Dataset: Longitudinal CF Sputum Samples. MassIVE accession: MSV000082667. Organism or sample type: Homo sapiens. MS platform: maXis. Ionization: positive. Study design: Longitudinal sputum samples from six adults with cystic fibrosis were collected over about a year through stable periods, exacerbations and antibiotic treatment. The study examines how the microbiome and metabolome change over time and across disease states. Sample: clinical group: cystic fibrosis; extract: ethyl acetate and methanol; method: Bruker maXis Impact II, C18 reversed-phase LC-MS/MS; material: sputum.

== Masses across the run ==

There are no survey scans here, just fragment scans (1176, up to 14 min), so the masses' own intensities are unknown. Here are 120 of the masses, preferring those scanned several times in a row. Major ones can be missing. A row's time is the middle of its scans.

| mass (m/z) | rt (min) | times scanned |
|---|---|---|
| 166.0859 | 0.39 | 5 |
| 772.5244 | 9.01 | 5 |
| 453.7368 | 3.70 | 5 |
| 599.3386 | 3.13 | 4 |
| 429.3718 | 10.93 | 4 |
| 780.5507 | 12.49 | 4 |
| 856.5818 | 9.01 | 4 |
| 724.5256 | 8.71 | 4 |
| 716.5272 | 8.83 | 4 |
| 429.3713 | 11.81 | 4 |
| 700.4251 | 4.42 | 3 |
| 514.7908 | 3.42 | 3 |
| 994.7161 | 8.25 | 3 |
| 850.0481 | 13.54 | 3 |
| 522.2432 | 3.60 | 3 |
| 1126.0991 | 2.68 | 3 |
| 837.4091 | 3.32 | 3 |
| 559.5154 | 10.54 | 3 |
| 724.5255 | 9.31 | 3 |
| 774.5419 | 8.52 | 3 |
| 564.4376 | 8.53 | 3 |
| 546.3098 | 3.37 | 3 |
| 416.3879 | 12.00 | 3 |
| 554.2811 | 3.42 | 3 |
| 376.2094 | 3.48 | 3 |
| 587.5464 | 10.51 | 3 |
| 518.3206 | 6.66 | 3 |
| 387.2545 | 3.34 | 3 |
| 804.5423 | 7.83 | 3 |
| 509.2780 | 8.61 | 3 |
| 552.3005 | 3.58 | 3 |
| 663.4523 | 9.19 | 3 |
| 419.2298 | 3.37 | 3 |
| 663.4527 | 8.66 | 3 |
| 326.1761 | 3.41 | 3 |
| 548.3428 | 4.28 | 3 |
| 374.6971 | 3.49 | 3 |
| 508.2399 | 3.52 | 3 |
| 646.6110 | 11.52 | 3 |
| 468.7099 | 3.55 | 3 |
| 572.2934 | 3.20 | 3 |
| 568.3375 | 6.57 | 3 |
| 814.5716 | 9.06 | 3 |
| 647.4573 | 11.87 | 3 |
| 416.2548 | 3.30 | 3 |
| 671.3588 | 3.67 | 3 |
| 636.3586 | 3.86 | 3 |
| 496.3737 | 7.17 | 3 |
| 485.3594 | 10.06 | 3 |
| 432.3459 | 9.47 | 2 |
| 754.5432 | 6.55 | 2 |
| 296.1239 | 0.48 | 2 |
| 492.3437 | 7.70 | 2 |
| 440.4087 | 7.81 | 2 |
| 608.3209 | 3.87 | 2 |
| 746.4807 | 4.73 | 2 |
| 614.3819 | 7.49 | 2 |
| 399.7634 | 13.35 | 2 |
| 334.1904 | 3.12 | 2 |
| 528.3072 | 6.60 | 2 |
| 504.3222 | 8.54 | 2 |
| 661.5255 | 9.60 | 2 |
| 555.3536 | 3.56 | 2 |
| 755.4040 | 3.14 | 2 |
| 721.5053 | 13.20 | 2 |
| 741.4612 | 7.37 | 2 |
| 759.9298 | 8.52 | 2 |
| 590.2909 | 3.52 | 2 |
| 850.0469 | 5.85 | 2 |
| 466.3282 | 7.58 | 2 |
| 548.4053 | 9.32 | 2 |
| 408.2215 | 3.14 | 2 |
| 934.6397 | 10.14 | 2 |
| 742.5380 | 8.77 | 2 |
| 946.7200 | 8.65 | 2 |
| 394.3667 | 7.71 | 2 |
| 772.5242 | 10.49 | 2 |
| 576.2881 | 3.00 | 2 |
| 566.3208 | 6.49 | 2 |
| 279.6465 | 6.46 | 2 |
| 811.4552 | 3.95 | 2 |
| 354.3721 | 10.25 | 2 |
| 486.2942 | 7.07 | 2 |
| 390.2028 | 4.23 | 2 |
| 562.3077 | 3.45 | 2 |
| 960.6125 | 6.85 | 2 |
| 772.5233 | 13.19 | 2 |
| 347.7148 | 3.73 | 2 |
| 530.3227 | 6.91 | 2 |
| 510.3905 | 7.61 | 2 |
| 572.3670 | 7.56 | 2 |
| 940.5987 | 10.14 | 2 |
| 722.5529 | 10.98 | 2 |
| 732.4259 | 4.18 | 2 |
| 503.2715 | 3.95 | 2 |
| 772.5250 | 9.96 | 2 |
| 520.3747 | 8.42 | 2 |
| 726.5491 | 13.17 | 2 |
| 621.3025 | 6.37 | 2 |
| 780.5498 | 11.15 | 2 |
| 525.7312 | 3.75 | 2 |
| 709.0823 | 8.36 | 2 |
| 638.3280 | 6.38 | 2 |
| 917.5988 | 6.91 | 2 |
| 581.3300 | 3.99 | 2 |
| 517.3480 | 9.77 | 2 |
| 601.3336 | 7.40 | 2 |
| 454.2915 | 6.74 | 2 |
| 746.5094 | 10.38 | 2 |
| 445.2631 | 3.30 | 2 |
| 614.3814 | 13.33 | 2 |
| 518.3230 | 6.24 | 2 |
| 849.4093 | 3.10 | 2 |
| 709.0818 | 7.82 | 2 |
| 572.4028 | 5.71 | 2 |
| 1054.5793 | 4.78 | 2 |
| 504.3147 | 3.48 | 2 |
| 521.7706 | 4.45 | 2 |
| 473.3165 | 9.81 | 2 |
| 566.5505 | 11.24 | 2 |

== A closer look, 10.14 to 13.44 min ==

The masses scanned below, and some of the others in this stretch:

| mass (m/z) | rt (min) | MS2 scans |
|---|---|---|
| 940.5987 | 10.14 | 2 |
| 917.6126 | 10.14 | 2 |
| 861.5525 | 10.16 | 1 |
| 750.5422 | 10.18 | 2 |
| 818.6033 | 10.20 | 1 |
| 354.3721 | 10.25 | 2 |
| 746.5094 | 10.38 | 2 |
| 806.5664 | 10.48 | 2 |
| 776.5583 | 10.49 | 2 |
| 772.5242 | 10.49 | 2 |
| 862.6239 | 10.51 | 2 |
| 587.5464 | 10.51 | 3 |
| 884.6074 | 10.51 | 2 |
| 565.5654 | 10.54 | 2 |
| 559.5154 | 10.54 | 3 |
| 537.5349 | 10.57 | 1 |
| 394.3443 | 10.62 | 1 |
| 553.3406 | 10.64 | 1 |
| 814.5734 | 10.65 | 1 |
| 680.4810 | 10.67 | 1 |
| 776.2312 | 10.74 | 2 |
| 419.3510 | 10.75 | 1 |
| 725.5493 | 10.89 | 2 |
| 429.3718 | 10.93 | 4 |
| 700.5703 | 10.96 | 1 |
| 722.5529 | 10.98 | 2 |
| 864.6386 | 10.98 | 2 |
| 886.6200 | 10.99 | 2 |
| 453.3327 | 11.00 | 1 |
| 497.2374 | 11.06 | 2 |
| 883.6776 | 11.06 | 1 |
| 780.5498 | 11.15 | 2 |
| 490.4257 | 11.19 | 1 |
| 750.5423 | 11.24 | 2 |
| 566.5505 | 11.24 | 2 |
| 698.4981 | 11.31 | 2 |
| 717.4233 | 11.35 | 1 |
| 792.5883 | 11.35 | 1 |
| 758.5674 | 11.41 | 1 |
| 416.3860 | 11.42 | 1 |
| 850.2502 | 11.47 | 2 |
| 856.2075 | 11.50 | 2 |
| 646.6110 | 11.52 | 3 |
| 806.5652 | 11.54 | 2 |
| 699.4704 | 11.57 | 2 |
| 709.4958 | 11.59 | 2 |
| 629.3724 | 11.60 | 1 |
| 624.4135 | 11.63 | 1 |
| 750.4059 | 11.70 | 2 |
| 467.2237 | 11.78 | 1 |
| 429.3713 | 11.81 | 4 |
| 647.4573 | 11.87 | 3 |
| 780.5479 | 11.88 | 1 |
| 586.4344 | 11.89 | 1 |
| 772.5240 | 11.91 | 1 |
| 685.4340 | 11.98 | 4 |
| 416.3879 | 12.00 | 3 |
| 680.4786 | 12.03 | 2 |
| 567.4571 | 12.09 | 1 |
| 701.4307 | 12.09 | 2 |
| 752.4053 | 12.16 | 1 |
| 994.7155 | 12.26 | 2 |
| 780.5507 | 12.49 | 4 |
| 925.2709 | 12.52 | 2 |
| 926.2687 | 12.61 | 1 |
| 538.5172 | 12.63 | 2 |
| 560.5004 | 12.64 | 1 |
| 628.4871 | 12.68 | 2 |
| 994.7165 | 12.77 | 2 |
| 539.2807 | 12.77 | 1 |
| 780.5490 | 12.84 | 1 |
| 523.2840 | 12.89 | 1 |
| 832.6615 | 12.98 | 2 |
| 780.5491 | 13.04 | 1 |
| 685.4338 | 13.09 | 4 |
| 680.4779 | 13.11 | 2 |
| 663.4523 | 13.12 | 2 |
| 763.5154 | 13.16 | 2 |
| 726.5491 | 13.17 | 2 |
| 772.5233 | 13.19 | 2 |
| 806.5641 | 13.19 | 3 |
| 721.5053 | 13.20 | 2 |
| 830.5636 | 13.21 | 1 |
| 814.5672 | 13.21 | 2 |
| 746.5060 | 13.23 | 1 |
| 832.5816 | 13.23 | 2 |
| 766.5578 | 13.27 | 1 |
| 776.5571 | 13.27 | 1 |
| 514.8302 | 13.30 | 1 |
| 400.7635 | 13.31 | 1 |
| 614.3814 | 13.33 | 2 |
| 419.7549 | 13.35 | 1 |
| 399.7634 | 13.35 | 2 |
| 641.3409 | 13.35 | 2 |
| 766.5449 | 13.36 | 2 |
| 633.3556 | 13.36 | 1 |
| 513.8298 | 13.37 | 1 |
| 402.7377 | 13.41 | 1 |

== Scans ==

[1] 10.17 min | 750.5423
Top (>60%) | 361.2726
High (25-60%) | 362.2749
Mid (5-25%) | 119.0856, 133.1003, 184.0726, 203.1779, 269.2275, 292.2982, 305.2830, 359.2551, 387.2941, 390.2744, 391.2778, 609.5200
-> Composition C43H77NO7P+; not identified further. Class: Glycerophospholipids.
Peak assignments:
  390.2744 C20H41NO4P+
  361.2726 C23H37O3+
  305.2830 C21H37O+
  292.2982 C20H38N+
  203.1779 C15H23+
  184.0726 C5H15NO4P+
  133.1003 C10H13+
  119.0856 C9H11+

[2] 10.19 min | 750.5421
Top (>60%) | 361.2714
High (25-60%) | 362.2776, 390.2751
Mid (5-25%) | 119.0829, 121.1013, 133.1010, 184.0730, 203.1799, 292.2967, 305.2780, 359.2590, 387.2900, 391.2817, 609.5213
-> Composition C43H77NO7P+; not identified further. Class: Glycerophospholipids.
Peak assignments:
  609.5213 C41H69O3+ (C2H8NO4P lost)
  391.2817 C24H39O4+
  390.2751 C20H41NO4P+
  361.2714 C23H37O3+
  184.0730 C5H15NO4P+
  133.1010 C10H13+
  121.1013 C9H13+

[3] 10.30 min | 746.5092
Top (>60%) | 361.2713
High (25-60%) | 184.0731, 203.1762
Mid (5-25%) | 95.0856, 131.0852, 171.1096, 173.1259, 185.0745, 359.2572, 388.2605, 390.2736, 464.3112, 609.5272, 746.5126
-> Tentative composition C43H73NO7P+.

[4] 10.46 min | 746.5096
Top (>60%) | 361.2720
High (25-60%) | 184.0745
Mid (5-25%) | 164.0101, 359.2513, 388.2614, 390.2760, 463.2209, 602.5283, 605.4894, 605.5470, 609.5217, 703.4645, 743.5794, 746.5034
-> Composition C43H73NO7P+; not identified further. Class: Glycerophospholipids.
Peak assignments:
  746.5034 C43H73NO7P+ (precursor)
  609.5217 C41H69O3+ (C2H4NO4P lost)
  602.5283 C42H68NO+ (CH5O6P lost)
  390.2760 C20H41NO4P+
  361.2720 C23H37O3+
  164.0101 C4H7NO4P+

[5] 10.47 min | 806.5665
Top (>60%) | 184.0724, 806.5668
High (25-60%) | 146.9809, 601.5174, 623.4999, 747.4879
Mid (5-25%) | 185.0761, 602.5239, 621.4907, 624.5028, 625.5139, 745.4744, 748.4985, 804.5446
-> Ion C46H81NO8P+, likely [M+H]+ of C46H80NO8P; structure open. Class: Glycerophospholipids.
Peak assignments:
  806.5668 C46H81NO8P+ (precursor)
  625.5139 C34H74O7P+ (C12H7NO lost)
  602.5239 C35H73NO4P+
  601.5174 C39H69O4+
  184.0724 C5H15NO4P+

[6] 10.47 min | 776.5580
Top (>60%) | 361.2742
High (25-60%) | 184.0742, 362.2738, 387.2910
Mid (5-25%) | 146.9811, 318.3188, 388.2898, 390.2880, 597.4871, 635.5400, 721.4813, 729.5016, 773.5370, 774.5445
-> Composition C45H79NO7P+; not identified further. Class: Glycerophospholipids.
Peak assignments:
  635.5400 C43H71O3+ (C2H8NO4P lost)
  597.4871 C39H65O4+ (C6H14NO3P lost)
  387.2910 C28H37N+•

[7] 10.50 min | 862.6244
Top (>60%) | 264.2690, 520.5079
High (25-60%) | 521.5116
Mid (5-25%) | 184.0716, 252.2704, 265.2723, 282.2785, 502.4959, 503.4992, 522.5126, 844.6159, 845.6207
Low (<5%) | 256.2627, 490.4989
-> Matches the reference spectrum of Hex2Cer 18:1;O2/16:0: C46H87NO13, ion [M+H]+.
Peak assignments:
  845.6207 C46H87NO12+•
  520.5079 C34H66NO2+
  502.4959 C34H64NO+
  282.2785 C18H36NO+
  256.2627 C16H34NO+

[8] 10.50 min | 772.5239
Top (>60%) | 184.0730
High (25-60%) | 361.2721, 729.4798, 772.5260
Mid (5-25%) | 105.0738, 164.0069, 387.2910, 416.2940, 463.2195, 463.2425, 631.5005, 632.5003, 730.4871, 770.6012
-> Tentative composition C45H75NO7P+. This scan alone may not settle the call.
Peak assignments:
  772.5260 C45H75NO7P+ (precursor)
  416.2940 C29H38NO+
  361.2721 C23H37O3+
  184.0730 C5H15NO4P+

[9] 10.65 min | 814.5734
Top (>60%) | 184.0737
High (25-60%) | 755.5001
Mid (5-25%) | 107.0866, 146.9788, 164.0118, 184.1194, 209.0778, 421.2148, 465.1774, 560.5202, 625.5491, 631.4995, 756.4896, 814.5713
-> Tentative composition C48H81NO7P+.
Peak assignments:
  814.5713 C48H81NO7P+ (precursor)
  755.5001 C45H72O7P+ (C3H9N lost)
  421.2148 C30H29O2+
  184.0737 C5H15NO4P+

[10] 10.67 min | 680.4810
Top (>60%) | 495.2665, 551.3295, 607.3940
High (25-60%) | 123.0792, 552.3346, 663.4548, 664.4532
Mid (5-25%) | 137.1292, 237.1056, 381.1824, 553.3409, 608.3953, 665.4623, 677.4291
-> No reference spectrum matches. No formula scored well. Neutral losses: NH3 to 663.4548.

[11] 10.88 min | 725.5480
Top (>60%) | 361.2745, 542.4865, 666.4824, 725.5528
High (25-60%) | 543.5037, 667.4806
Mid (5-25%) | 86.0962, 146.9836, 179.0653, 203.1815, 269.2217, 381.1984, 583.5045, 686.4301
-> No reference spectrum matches. No formula scored well. By mass alone: 86.0962 C5H12N+. Commonly read as 86.0962 (leucine or isoleucine immonium), though other structures fit.

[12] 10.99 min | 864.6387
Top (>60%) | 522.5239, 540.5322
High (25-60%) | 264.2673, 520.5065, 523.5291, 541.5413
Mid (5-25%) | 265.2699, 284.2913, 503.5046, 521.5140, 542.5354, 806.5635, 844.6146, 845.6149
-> Ion C46H90NO13+, likely [M+H]+ of C46H89NO13; structure open. Class: Sphingolipids.
Peak assignments:
  540.5322 C34H70NO3+
  522.5239 C34H68NO2+
  520.5065 C34H66NO2+
  264.2673 C18H34N+

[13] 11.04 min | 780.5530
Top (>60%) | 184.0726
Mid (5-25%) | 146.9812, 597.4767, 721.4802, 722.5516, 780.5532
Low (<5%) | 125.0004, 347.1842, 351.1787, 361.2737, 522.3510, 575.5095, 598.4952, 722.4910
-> Ion C44H79NO8P+, likely [M+H]+ of C44H78NO8P; structure open. Class: Glycerophospholipids.
Peak assignments:
  780.5532 C44H79NO8P+ (precursor)
  721.4802 C41H70O8P+ (C3H9N lost)
  184.0726 C5H15NO4P+

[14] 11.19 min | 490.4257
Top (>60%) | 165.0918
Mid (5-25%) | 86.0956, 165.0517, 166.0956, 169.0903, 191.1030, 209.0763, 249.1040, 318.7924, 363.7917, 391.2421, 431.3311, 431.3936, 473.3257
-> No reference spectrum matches. No formula scored well.

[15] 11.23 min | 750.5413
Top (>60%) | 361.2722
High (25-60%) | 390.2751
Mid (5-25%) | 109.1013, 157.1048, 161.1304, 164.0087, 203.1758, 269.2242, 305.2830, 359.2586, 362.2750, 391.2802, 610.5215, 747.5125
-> Composition C43H77NO7P+; not identified further. Class: Glycerophospholipids.
Peak assignments:
  390.2751 C20H41NO4P+
  361.2722 C23H37O3+
  305.2830 C21H37O+
  109.1013 C8H13+

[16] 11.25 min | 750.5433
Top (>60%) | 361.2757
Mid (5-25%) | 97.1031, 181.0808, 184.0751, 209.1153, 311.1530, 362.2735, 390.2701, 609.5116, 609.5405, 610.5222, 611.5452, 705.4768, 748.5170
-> Tentative composition C43H77NO7P+. Class: Glycerophospholipids.
Peak assignments:
  361.2757 C26H35N+•
  184.0751 C12H10NO+

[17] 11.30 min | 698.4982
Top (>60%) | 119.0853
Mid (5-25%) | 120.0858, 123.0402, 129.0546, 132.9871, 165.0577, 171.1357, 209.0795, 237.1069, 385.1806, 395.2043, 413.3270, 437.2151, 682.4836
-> Tentative composition C42H68NO7+. This scan alone may not settle the call.
Peak assignments:
  395.2043 C21H31O7+
  209.0795 C11H13O4+
  129.0546 C6H9O3+
  119.0853 C9H11+

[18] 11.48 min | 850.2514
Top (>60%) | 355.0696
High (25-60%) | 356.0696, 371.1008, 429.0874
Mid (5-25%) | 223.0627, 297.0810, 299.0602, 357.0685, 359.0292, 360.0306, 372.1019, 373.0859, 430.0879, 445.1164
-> Reads as siloxane background ion.

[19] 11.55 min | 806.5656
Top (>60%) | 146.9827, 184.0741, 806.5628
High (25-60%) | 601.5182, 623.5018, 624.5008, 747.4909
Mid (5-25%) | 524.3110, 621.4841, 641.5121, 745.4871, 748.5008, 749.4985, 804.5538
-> Tentative composition C46H81NO8P+.

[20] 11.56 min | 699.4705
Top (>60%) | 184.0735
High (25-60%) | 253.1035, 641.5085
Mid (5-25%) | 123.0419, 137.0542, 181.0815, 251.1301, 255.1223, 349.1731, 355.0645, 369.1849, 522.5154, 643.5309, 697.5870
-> Tentative composition C37H68N2O8P+.
Peak assignments:
  369.1849 C26H25O2+
  349.1731 C11H30N2O8P+
  255.1223 C13H19O5+
  184.0735 C5H15NO4P+
  181.0815 C5H13N2O5+

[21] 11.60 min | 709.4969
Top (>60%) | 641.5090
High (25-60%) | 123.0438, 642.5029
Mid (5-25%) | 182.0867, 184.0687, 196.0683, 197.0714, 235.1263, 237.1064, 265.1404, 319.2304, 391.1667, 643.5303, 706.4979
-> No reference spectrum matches. No formula scored well. By mass alone: 123.0438 C7H7O2+.

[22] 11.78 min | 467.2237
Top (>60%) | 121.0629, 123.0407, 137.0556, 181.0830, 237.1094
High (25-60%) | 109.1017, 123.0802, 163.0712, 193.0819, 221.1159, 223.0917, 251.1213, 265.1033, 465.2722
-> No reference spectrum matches. No formula scored well. By mass alone: 123.0802 C8H11O+.

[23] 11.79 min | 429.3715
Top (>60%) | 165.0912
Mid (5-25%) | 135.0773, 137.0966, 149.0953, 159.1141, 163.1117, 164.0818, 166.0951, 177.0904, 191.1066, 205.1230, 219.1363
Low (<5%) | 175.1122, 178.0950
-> Ion C29H49O2+, likely [M+H]+ of C29H48O2; structure open. Class: Prenol lipids.
Peak assignments:
  219.1363 C14H19O2+
  191.1066 C12H15O2+
  177.0904 C11H13O2+
  175.1122 C12H15O+
  165.0912 C10H13O2+
  164.0818 C10H12O2+•
  163.1117 C11H15O+
  149.0953 C10H13O+
  137.0966 C9H13O+

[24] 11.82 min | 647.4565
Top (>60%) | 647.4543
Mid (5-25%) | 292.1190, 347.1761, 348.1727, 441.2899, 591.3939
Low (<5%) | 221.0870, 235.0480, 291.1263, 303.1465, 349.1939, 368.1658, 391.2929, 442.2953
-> Tentatively Irgafos 168, CC(C)(C)c1ccc(OP(Oc2ccc(C(C)(C)C)cc2C(C)(C)C)Oc2ccc(C(C)(C)C)cc2C(C)(C)C)c(C(C)(C)C)c1 (C42H63O3P, [M+H]+).
Peak assignments:
  647.4543 C42H64O3P+ (precursor)
  591.3939 C38H56O3P+ (C4H8 lost)
  349.1939 C27H25+
  347.1761 C20H28O3P+
Structure candidates for C42H63O3P [M+H]+, most likely first:
  Irgafos 168, CC(C)(C)c1ccc(OP(Oc2ccc(C(C)(C)C)cc2C(C)(C)C)Oc2ccc(C(C)(C)C)cc2C(C)(C)C)c(C(C)(C)C)c1 (0.52)
  other (0.48)

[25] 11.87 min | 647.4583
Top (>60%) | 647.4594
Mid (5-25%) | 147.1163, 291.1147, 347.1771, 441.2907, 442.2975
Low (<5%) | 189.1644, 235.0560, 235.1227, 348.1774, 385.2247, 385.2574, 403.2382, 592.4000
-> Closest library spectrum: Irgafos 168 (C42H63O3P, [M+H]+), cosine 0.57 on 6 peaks; too weak to name it. No formula scored well. By mass alone: 147.1163 C11H15+.

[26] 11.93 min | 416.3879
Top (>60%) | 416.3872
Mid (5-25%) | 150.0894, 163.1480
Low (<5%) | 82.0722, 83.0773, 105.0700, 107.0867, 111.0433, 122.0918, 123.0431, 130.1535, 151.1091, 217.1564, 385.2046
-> Tentative composition C28H50NO+. This scan alone may not settle the call.

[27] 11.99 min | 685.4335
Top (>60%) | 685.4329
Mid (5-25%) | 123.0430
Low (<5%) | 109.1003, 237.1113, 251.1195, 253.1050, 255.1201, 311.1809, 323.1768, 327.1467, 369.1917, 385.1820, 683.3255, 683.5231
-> Tentative composition C42H63NaO4P+. Another ion of the same compound would help confirm this.

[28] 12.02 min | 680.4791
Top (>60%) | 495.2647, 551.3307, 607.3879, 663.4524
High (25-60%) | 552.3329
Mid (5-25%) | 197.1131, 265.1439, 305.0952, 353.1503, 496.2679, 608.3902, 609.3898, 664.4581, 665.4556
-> Tentative composition C42H67NO4P+.
Peak assignments:
  663.4524 C42H64O4P+ (NH3 lost)
  607.3879 C38H56O4P+ (C4H11N lost)
  495.2647 C30H40O4P+ (C12H27N lost)

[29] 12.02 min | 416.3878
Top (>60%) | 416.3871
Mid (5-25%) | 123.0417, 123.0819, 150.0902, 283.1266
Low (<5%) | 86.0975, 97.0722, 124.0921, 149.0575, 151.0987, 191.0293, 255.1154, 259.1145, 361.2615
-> Tentative composition C28H50NO+.

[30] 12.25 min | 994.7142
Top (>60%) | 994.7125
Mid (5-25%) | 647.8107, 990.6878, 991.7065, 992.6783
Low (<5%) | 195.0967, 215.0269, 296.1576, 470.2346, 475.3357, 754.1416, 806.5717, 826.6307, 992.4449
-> Composition C54H101NNaO13+; not identified further. Another ion of the same compound would help confirm this.

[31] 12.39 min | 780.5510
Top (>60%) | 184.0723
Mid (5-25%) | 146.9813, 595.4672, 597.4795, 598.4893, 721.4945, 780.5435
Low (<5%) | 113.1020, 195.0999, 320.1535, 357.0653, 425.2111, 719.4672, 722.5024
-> Likely the lipid PC 36:5 (C44H78NO8P, [M+H]+).
Peak assignments:
  780.5435 C44H79NO8P+ (precursor)
  595.4672 C32H68O7P+ (C12H11NO lost)
  184.0723 C5H15NO4P+

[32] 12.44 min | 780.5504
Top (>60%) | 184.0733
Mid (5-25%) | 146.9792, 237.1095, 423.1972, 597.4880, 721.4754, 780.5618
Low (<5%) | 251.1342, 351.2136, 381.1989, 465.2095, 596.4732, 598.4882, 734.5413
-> Likely the lipid PC 36:5 (C44H78NO8P, [M+H]+).
Peak assignments:
  184.0733 C5H15NO4P+

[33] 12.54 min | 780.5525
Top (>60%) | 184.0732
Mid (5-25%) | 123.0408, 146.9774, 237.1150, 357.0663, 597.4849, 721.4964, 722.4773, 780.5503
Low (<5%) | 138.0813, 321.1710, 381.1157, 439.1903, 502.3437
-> Ion C44H79NO8P+, likely [M+H]+ of C44H78NO8P; structure open. Class: Glycerophospholipids.
Peak assignments:
  780.5503 C44H79NO8P+ (precursor)
  502.3437 C30H49NO3P+
  184.0732 C5H15NO4P+

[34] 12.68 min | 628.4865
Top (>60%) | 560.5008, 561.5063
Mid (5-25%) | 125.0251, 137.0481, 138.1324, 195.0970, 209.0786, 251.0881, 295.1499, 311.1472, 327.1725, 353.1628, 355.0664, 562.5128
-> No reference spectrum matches. No formula scored well.

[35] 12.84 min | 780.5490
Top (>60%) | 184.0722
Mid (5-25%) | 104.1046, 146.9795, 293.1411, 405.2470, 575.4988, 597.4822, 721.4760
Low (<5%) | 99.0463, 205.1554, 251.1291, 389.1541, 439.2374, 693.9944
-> Ion C44H79NO8P+, likely [M+H]+ of C44H78NO8P; structure open. Class: Glycerophospholipids.
Peak assignments:
  721.4760 C41H70O8P+ (C3H9N lost)
  597.4822 C32H70O7P+ (C12H9NO lost)
  184.0722 C5H15NO4P+

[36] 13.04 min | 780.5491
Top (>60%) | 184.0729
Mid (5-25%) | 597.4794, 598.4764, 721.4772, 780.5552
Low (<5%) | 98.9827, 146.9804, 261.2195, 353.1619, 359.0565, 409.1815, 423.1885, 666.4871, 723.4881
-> Likely the lipid PC 36:5 (C44H78NO8P, [M+H]+).
Peak assignments:
  780.5552 C44H79NO8P+ (precursor)
  721.4772 C41H70O8P+ (C3H9N lost)
  184.0729 C5H15NO4P+

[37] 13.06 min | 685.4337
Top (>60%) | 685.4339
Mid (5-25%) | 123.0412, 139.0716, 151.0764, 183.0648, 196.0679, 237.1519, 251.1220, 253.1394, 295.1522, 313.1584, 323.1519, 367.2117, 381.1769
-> Composition C42H63NaO4P+; not identified further. Another ion of the same compound would help confirm this.

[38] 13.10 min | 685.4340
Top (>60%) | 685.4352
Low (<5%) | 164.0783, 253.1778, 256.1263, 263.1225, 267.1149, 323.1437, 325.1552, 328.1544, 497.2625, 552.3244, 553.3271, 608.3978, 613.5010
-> Tentative composition C42H63NaO4P+. Another ion of the same compound would help confirm this.

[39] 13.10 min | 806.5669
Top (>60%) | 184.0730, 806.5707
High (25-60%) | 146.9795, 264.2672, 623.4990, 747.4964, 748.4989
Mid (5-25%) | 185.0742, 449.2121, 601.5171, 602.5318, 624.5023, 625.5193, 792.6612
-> Ion C46H81NO8P+, likely [M+H]+ of C46H80NO8P; structure open. Class: Glycerophospholipids.
Peak assignments:
  806.5707 C46H81NO8P+ (precursor)
  748.4989 C43H73O8P+•
  747.4964 C43H72O8P+ (C3H9N lost)
  623.4990 C34H72O7P+ (C12H9NO lost)
  601.5171 C39H69O4+
  264.2672 C18H34N+
  184.0730 C5H15NO4P+

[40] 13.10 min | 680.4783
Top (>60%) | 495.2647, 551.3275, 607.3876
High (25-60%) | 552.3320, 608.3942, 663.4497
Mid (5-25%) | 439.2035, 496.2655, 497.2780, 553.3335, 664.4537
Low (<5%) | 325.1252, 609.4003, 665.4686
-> Tentatively Tris(2,4-di-tert-butylphenyl)phosphate, CC(C)(C)c1ccc(OP(=O)(Oc2ccc(C(C)(C)C)cc2C(C)(C)C)Oc2ccc(C(C)(C)C)cc2C(C)(C)C)c(C(C)(C)C)c1 (C42H63O4P, [M+NH4]+). Class: Organic phosphoric acids and derivatives.
Peak assignments:
  663.4497 C42H64O4P+ (NH3 lost)
  607.3876 C38H56O4P+ (C4H11N lost)
  551.3275 C34H48O4P+ (C8H19N lost)
  495.2647 C30H40O4P+ (C12H27N lost)
  439.2035 C26H32O4P+
Structure candidates for C42H63O4P [M+NH4]+, most likely first:
  Tris(2,4-di-tert-butylphenyl)phosphate, CC(C)(C)c1ccc(OP(=O)(Oc2ccc(C(C)(C)C)cc2C(C)(C)C)Oc2ccc(C(C)(C)C)cc2C(C)(C)C)c(C(C)(C)C)c1 (0.62)
  other (0.38)

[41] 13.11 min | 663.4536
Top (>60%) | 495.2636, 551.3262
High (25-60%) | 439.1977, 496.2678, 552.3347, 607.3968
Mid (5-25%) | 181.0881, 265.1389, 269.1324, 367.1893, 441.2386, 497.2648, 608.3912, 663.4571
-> Tentatively Tris(2,4-di-tert-butylphenyl)phosphate, CC(C)(C)c1ccc(OP(=O)(Oc2ccc(C(C)(C)C)cc2C(C)(C)C)Oc2ccc(C(C)(C)C)cc2C(C)(C)C)c(C(C)(C)C)c1 (C42H63O4P, [M+H]+). Class: Organic phosphoric acids and derivatives.
Peak assignments:
  663.4571 C42H64O4P+ (precursor)
  552.3347 C34H49O4P+•
  551.3262 C34H48O4P+ (C8H16 lost)
  495.2636 C30H40O4P+ (C12H24 lost)
  269.1324 C21H17+
Structure candidates for C42H63O4P [M+H]+, most likely first:
  Tris(2,4-di-tert-butylphenyl)phosphate, CC(C)(C)c1ccc(OP(=O)(Oc2ccc(C(C)(C)C)cc2C(C)(C)C)Oc2ccc(C(C)(C)C)cc2C(C)(C)C)c(C(C)(C)C)c1 (0.58)
  other (0.42)

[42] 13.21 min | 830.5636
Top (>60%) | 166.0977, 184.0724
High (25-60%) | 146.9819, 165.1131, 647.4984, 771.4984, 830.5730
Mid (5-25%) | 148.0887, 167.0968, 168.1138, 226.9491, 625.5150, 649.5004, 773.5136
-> Tentative composition C46H82NNaO8P+.
Peak assignments:
  830.5730 C46H82NNaO8P+ (precursor)
  166.0977 C10H14O2+•
  146.9819 C2H5NaO4P+

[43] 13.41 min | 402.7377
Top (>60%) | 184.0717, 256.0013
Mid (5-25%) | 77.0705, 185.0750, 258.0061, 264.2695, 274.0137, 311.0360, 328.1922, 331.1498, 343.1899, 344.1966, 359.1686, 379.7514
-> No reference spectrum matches. No formula scored well. By mass alone: 77.0705 C2H9N2O+.

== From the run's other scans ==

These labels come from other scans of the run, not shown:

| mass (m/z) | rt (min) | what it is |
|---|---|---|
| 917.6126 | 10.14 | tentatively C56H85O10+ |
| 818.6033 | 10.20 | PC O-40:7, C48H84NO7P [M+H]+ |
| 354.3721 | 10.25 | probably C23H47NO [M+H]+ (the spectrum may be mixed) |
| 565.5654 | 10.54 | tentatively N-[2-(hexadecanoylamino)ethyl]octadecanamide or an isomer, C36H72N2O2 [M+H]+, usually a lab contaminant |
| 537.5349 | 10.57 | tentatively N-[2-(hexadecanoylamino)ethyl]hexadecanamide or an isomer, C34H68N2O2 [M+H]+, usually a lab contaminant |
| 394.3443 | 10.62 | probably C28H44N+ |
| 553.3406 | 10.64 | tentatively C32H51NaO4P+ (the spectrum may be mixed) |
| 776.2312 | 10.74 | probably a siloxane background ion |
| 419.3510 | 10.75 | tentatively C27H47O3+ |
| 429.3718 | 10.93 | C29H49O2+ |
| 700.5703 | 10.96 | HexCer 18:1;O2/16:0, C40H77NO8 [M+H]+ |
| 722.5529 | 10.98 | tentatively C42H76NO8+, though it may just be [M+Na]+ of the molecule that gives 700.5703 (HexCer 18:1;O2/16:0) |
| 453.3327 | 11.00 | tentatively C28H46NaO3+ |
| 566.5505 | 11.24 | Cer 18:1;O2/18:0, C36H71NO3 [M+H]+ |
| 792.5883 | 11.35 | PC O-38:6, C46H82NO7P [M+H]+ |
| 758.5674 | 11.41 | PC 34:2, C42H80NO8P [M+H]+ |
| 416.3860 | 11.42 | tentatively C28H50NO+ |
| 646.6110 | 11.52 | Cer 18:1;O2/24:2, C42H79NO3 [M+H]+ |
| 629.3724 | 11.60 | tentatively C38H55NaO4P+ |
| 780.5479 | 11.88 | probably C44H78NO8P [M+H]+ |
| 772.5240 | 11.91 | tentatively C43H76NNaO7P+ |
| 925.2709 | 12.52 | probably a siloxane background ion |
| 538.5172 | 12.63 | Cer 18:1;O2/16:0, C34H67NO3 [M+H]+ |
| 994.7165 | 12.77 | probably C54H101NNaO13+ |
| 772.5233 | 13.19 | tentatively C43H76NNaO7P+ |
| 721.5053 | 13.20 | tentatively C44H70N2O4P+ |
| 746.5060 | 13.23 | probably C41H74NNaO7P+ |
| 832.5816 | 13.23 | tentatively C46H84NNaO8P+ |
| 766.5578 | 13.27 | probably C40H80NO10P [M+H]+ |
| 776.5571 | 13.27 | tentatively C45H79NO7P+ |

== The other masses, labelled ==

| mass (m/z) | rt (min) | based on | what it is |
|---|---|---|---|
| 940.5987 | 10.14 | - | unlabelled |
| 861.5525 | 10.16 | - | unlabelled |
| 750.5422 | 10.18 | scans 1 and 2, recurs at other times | C43H77NO7P+ (perhaps background, or a peak's tail) |
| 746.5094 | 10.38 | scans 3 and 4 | tentatively C43H73NO7P+ |
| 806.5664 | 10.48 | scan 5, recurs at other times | probably C46H80NO8P [M+H]+ (perhaps background, or a peak's tail) |
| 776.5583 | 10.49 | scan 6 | C45H79NO7P+ |
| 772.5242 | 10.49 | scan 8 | tentatively C45H75NO7P+ |
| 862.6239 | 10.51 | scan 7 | putatively Hex2Cer 18:1;O2/16:0, C46H87NO13 [M+H]+ |
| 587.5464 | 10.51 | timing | probably [M+Na]+ of the molecule that gives 565.5654 (tentatively N-[2-(hexadecanoylamino)ethyl]octadecanamide or an isomer), usually a lab contaminant |
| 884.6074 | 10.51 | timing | probably [M+Na]+ of the molecule that gives 862.6239 (putatively Hex2Cer 18:1;O2/16:0) |
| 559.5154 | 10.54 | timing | probably [M+Na]+ of the molecule that gives 537.5349 (tentatively N-[2-(hexadecanoylamino)ethyl]hexadecanamide or an isomer), usually a lab contaminant |
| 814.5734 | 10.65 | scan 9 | tentatively C48H81NO7P+ |
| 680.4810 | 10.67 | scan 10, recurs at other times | unlabelled (perhaps background, or a peak's tail) |
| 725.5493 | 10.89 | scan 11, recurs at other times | unlabelled (perhaps background, or a peak's tail) |
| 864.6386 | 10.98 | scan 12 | probably C46H89NO13 [M+H]+ |
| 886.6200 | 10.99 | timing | probably [M+Na]+ of the molecule that gives 864.6386 (C46H89NO13) |
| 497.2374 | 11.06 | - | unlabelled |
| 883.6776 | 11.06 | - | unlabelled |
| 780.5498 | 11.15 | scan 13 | probably C44H78NO8P [M+H]+ |
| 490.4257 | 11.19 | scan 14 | unlabelled |
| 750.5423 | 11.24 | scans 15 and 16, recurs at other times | C43H77NO7P+ (perhaps background, or a peak's tail) |
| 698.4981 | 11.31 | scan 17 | tentatively C42H68NO7+ |
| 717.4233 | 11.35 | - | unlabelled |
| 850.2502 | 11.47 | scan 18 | probably a siloxane background ion |
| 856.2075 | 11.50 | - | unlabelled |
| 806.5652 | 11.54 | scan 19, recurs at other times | tentatively C46H81NO8P+ (perhaps background, or a peak's tail) |
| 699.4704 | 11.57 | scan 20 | tentatively C37H68N2O8P+ |
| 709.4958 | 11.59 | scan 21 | unlabelled |
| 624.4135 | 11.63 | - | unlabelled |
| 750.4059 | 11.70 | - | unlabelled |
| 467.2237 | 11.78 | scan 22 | unlabelled |
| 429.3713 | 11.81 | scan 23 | probably C29H48O2 [M+H]+ |
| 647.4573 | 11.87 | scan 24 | tentatively Irgafos 168, C42H63O3P [M+H]+, usually a lab contaminant |
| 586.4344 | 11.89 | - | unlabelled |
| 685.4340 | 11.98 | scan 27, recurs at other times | tentatively C42H63NaO4P+ (perhaps background, or a peak's tail) |
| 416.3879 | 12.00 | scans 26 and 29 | tentatively C28H50NO+ |
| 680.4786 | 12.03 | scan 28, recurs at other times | tentatively C42H67NO4P+ (perhaps background, or a peak's tail) |
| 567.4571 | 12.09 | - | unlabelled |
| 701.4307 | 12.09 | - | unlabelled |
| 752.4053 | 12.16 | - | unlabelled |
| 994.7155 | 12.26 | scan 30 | probably C54H101NNaO13+ |
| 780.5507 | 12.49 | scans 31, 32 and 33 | likely PC 36:5, C44H78NO8P [M+H]+ |
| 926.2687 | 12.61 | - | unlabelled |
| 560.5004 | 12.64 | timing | probably [M+Na]+ of the molecule that gives 538.5172 (Cer 18:1;O2/16:0) |
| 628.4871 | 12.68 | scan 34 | unlabelled |
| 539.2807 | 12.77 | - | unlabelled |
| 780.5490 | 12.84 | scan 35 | probably C44H78NO8P [M+H]+ |
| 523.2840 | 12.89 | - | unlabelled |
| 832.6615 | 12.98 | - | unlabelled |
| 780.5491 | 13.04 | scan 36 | likely PC 36:5, C44H78NO8P [M+H]+ |
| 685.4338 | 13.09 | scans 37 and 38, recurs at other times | probably C42H63NaO4P+ (perhaps background, or a peak's tail) |
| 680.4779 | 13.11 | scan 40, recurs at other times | tentatively Tris(2,4-di-tert-butylphenyl)phosphate, C42H63O4P [M+NH4]+, usually a lab contaminant (perhaps background, or a peak's tail) |
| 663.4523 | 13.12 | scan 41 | tentatively Tris(2,4-di-tert-butylphenyl)phosphate, C42H63O4P [M+H]+, usually a lab contaminant |
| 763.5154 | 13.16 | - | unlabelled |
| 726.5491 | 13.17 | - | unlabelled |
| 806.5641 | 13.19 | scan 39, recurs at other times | probably C46H80NO8P [M+H]+ (perhaps background, or a peak's tail) |
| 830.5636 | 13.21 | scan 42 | tentatively C46H82NNaO8P+ |
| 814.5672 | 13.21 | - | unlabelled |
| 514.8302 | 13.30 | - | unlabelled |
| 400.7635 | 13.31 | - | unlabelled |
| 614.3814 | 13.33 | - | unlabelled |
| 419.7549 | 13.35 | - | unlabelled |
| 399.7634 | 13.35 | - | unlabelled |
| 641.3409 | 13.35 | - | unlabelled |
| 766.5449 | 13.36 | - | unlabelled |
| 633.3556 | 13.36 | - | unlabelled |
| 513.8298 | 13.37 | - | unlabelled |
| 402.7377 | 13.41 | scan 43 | unlabelled |

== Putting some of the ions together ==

- At 10.51 min, 2 masses probably come from one molecule, putatively Hex2Cer 18:1;O2/16:0 (C46H87NO13): 862.6239 [M+H]+ and 884.6074 [M+Na]+.
- At 10.54 min, 2 masses probably come from one molecule, tentatively N-[2-(hexadecanoylamino)ethyl]octadecanamide or an isomer (C36H72N2O2), usually a lab contaminant: 565.5654 [M+H]+ and 587.5464 [M+Na]+.
- At 10.57 min, 2 masses probably come from one molecule, tentatively N-[2-(hexadecanoylamino)ethyl]hexadecanamide or an isomer (C34H68N2O2), usually a lab contaminant: 537.5349 [M+H]+ and 559.5154 [M+Na]+.
- At 10.98 min, 2 masses probably come from one molecule, C46H89NO13: 864.6386 [M+H]+ and 886.6200 [M+Na]+.
- At 12.63 min, 2 masses probably come from one molecule, Cer 18:1;O2/16:0 (C34H67NO3): 538.5172 [M+H]+ and 560.5004 [M+Na]+.